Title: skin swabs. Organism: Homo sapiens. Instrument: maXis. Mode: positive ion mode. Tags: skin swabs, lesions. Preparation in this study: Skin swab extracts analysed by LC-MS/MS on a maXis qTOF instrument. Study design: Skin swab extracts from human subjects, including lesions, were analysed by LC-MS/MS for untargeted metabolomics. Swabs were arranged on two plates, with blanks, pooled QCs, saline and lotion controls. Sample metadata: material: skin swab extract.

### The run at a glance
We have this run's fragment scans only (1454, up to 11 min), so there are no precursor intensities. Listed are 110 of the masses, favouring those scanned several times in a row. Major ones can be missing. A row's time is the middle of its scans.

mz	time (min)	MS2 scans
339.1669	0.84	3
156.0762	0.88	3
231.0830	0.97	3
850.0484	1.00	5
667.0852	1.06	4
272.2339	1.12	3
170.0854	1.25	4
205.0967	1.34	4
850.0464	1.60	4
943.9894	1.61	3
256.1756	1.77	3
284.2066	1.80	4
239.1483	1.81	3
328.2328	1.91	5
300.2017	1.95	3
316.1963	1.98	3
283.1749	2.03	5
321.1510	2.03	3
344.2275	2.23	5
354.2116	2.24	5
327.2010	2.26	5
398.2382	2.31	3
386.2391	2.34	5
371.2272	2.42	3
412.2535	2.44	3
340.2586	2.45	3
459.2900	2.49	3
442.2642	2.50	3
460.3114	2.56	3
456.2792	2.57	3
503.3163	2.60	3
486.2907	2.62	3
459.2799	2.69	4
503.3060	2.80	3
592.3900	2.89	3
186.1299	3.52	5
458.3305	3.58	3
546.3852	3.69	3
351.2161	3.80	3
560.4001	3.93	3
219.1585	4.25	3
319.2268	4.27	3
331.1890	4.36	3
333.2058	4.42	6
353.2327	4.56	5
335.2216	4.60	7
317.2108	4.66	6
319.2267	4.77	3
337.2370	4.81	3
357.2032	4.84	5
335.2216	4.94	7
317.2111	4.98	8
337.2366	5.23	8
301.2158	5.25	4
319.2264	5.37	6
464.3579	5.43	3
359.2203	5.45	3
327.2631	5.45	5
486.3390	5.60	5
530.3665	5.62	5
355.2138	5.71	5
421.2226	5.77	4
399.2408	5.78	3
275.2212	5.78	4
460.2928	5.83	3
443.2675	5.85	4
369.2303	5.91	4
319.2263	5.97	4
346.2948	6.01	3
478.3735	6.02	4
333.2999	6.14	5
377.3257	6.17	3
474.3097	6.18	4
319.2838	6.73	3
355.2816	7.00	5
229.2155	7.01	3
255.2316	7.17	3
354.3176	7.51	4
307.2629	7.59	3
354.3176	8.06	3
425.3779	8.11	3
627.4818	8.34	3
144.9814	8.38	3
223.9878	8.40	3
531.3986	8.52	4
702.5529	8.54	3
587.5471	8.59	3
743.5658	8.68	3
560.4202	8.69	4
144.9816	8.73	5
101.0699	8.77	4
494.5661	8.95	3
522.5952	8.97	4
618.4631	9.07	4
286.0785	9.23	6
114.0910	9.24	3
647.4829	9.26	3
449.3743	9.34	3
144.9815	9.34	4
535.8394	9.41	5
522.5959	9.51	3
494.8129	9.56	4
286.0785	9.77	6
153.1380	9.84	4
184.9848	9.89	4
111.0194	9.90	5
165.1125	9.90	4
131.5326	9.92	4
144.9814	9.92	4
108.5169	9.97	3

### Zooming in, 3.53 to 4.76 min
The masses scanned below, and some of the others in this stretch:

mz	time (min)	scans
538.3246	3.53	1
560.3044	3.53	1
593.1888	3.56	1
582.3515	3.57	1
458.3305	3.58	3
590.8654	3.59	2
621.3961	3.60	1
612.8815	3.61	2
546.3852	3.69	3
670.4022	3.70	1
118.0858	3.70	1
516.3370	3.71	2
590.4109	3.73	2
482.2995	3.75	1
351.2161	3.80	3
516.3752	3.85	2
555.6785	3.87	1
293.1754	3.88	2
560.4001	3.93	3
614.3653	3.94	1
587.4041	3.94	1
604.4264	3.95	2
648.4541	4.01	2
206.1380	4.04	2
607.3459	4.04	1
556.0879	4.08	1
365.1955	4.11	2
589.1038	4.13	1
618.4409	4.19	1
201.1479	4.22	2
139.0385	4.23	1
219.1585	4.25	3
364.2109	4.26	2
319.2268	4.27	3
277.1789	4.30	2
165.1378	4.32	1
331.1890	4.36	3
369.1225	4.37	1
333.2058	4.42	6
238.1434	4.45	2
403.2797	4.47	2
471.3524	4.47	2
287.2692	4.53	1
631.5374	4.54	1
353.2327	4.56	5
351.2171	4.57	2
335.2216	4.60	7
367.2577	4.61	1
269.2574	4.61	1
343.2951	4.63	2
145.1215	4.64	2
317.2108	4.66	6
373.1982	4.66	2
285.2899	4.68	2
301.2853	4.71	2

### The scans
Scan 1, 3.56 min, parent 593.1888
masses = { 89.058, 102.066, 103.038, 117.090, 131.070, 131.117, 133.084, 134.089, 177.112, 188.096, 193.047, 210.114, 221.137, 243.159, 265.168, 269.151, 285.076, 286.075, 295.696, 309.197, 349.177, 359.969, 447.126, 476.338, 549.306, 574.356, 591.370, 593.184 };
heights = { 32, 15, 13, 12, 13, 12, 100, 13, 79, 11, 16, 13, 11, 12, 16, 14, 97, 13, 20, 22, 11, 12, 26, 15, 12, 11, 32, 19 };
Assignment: Ion formula probably C28H33O14+. This scan alone may not settle the call. Estimated probability 0.76.

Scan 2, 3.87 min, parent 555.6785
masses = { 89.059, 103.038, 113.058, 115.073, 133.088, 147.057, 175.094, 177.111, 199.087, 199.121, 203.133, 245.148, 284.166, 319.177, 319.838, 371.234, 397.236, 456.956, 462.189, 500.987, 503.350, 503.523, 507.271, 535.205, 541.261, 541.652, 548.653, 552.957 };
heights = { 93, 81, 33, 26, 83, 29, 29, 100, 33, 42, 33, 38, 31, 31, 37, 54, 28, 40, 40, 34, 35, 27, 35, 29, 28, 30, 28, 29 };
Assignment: Fragments with one fitting formula: 103.038 C4H7O3+, 89.059 C4H9O2+.

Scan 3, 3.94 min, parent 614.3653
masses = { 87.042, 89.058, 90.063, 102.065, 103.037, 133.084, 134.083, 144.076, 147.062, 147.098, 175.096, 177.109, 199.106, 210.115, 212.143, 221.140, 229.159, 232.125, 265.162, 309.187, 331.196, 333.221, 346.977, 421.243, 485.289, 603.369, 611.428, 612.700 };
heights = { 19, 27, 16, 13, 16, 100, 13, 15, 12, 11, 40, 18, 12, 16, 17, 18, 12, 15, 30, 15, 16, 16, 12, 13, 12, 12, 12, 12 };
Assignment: Fragments with one fitting formula: 103.037 C4H7O3+, 89.058 C4H9O2+.

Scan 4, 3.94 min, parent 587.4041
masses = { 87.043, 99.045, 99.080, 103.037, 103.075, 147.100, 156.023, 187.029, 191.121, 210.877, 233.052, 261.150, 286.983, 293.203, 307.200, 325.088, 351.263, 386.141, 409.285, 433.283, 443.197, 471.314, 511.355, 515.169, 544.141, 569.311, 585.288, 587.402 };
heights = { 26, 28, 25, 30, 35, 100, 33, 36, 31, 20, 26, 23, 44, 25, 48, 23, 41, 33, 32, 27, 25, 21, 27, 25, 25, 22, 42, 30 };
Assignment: Fragments with one fitting formula: 103.037 C4H7O3+, 87.043 C4H7O2+.

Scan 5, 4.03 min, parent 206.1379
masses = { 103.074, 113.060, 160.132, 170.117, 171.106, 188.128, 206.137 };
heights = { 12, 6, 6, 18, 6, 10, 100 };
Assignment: Ion C9H20NO4+, likely [M+H]+ of C9H19NO4; structure open. Estimated probability 0.72.
Possible structures for C9H19NO4 [M+H]+ (probability): Dexpanthenol, CC(C)(CO)C(O)C(=O)NCCCO (7%) | 2-(hydroxymethyl)-6-propylpiperidine-3,4,5-triol, CCCC1NC(CO)C(O)C(O)C1O (7%) | 2-propylazepane-3,4,5,6-tetrol, CCCC1NCC(O)C(O)C(O)C1O (5%) | 2-(hydroxymethyl)-1-propylpiperidine-3,4,5-triol, CCCN1CC(O)C(O)C(O)C1CO (3%) | not listed (78%)

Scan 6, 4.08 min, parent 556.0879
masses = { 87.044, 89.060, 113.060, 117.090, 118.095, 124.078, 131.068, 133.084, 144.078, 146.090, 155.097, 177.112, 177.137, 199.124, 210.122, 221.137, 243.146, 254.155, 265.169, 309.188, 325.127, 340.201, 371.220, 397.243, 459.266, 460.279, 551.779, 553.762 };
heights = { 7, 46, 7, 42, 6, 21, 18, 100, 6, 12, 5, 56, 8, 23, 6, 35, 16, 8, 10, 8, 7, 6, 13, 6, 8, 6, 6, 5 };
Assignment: Fragments with one fitting formula: 146.090 C5H12N3O2+, 89.060 C4H9O2+, 87.044 C4H7O2+.

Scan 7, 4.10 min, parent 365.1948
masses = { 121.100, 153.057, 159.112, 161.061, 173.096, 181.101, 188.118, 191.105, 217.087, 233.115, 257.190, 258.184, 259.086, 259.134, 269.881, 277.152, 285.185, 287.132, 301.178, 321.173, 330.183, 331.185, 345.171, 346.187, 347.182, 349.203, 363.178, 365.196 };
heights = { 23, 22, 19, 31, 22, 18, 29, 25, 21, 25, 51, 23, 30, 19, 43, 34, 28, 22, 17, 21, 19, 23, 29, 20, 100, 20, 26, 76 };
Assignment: Ion formula C20H29O6+; adduct and structure open. Estimated probability 0.94.

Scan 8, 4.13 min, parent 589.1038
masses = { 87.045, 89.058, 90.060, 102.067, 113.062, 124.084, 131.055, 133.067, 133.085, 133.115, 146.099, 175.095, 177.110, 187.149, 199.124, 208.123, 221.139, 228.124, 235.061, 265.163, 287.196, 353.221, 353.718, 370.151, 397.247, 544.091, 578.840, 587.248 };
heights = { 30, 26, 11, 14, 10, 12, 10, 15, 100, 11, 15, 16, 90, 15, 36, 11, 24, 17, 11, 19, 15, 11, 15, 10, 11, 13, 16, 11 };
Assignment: Fragments with one fitting formula: 89.058 C4H9O2+, 87.045 C4H7O2+.

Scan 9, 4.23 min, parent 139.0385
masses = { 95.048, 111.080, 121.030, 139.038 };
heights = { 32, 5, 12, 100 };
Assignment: Ion formula C7H7O3+; adduct and structure open. May be an in-source fragment. Estimated probability 0.98.

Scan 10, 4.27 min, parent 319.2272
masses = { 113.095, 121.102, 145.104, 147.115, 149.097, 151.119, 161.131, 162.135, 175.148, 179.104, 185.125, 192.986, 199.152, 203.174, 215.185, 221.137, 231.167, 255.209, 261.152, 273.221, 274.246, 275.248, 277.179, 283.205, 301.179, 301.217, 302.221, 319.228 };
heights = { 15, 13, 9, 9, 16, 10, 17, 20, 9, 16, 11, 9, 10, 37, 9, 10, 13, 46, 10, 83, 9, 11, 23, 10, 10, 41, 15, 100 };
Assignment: Ion formula C20H31O3+; adduct and structure open. Estimated probability 0.99.
Possible structures for C20H30O3 [M+H]+ (probability): Isosteviol, CC12CCC3C(CCC4C(C)(C(=O)O)CCCC34C)(CC1=O)C2 (23%) | not listed (77%)

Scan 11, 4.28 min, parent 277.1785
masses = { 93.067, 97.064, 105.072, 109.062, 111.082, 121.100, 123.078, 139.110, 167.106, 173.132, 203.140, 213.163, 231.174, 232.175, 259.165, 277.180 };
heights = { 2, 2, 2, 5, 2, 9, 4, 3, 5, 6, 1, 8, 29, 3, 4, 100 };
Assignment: Ion C17H25O3+, likely [M+H]+ of C17H24O3; structure open. Estimated probability 0.96.
Possible structures for C17H24O3 [M+H]+ (probability): 13-Keto-8(14)-Podocarpen-18-oic acid, CC1(C(=O)O)CCCC2(C)C3CCC(=O)C=C3CCC12 (31%) | CC(C)=C1CC(C)(C(=O)O)C23CCCC12CC(=O)CC3 (7%) | CC1(C(=O)O)CCC2C(CCC3=CC(=O)CCC32C)C1 (3%) | not listed (59%)

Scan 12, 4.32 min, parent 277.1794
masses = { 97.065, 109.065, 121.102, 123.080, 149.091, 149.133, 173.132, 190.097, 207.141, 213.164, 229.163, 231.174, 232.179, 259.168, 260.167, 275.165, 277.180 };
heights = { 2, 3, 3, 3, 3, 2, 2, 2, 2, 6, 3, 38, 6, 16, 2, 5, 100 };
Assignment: Ion formula C17H25O3+; adduct and structure open. Estimated probability 0.99.

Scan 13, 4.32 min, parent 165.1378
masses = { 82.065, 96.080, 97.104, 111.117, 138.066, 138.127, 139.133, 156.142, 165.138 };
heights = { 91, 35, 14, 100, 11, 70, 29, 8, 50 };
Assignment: Ion C10H17N2+, likely [M+H]+ of C10H16N2; structure open. Estimated probability 0.95.

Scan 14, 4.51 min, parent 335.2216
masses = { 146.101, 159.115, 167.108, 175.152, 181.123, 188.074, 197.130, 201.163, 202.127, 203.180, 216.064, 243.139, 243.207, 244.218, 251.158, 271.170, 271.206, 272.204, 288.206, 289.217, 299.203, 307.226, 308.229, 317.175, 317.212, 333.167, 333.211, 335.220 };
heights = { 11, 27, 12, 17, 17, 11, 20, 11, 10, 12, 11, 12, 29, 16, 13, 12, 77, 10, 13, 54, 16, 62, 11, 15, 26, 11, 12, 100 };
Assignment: Ion formula C20H31O4+; adduct and structure open. Estimated probability 0.99.

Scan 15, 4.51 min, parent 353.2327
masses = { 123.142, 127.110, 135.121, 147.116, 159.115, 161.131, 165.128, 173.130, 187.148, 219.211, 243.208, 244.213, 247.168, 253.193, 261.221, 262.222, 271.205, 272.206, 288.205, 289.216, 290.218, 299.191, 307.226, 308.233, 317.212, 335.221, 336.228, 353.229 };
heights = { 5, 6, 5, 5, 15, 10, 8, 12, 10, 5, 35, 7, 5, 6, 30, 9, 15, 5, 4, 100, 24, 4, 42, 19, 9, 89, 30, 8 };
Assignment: Ion formula C20H33O5+; adduct and structure open. Estimated probability 1.00.

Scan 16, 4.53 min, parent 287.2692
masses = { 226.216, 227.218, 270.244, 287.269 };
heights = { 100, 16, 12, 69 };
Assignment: Ion C16H35N2O2+, likely [M+H]+ of C16H34N2O2; structure open. Estimated probability 0.99.
Possible structures for C16H34N2O2 [M+H]+ (probability): N-[2-(2-hydroxyethylamino)ethyl]dodecanamide, CCCCCCCCCCCC(=O)NCCNCCO (47%) | N-(2-aminoethyl)-N-(2-hydroxyethyl)dodecanamide, CCCCCCCCCCCC(=O)N(CCN)CCO (5%) | not listed (48%)

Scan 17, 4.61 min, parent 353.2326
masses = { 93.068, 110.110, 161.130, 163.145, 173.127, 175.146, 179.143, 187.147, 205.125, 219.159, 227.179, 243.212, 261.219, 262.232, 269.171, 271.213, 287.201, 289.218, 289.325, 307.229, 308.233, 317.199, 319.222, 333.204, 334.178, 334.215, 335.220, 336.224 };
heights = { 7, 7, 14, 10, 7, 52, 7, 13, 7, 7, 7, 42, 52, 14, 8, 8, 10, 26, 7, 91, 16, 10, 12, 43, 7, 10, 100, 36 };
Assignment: Ion formula C20H33O5+; adduct and structure open. Estimated probability 0.95.

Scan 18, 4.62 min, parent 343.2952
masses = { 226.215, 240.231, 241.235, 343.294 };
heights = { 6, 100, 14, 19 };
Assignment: Ion formula C19H39N2O3+; adduct and structure open. Estimated probability 1.00.

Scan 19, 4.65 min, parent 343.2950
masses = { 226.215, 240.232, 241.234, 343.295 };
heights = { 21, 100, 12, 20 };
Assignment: Ion formula C19H39N2O3+; adduct and structure open. Estimated probability 1.00. Class: Carboxylic acids and derivatives.

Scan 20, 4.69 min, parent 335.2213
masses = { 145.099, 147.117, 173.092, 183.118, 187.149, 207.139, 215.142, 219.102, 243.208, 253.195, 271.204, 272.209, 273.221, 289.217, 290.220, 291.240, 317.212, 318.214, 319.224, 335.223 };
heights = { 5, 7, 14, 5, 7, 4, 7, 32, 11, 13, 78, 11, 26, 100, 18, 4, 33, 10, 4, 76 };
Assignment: Ion C20H31O4+, likely [M+H]+ of C20H30O4; structure open. Estimated probability 0.84.

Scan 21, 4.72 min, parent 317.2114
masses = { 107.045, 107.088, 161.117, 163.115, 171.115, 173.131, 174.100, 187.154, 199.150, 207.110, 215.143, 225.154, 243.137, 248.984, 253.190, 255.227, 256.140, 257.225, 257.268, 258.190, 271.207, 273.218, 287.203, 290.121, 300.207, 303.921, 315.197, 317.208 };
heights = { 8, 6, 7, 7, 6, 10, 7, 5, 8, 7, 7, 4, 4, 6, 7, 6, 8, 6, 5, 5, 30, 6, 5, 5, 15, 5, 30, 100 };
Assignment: Ion formula C20H29O3+; adduct and structure open.

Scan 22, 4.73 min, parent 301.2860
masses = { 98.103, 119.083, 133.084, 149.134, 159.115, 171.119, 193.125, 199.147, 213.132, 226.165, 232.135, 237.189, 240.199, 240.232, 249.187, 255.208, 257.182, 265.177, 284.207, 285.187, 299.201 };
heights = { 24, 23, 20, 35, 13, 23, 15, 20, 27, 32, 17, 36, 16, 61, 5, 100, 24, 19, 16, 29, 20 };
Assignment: Ion formula probably C17H37N2O2+. This scan alone may not settle the call. Some main peaks are unassigned, so the spectrum may be mixed.

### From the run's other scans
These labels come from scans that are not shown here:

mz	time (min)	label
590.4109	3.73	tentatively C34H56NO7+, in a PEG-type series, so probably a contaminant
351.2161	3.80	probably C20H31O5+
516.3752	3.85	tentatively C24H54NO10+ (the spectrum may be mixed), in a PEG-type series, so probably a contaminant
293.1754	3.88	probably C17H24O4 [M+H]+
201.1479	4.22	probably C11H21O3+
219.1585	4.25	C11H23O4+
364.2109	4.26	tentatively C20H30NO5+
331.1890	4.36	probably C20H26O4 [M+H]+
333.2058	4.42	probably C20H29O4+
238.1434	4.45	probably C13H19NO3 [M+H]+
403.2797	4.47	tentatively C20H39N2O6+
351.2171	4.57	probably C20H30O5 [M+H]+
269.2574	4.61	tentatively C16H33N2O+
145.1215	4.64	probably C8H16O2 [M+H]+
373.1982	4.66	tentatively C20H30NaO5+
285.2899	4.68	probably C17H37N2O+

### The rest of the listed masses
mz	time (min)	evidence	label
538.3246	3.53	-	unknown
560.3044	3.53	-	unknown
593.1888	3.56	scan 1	tentatively C28H33O14+
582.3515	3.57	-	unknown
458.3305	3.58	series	likely a PEG-type polymer or detergent, in a series 44.026 Da apart in neutral mass
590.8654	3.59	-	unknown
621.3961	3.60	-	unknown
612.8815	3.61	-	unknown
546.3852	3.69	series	likely a PEG-type polymer or detergent, in a series 44.026 Da apart in neutral mass
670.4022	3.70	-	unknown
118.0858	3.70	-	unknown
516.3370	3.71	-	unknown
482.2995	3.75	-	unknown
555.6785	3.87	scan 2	unknown
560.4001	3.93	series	likely a PEG-type polymer or detergent, in a series 44.026 Da apart in neutral mass
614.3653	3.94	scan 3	unknown
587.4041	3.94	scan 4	unknown
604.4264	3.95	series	likely a PEG-type polymer or detergent, in a series 44.026 Da apart in neutral mass
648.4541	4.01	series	likely a PEG-type polymer or detergent, in a series 44.026 Da apart in neutral mass
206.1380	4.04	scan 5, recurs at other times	probably C9H19NO4 [M+H]+ (perhaps background, or a peak's tail)
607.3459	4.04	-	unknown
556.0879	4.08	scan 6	unknown
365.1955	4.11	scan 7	C20H29O6+
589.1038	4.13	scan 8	unknown
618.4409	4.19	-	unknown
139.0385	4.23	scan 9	C7H7O3+
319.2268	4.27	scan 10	C20H31O3+
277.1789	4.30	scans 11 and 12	probably C17H24O3 [M+H]+
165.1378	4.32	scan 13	probably C10H16N2 [M+H]+
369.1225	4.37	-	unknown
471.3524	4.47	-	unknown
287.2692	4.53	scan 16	probably C16H34N2O2 [M+H]+
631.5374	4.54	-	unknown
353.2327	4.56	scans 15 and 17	C20H33O5+
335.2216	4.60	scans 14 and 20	probably C20H30O4 [M+H]+
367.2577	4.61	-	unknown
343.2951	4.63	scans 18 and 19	C19H39N2O3+
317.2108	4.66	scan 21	probably C20H29O3+
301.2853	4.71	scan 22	tentatively C17H37N2O2+ (the spectrum may be mixed)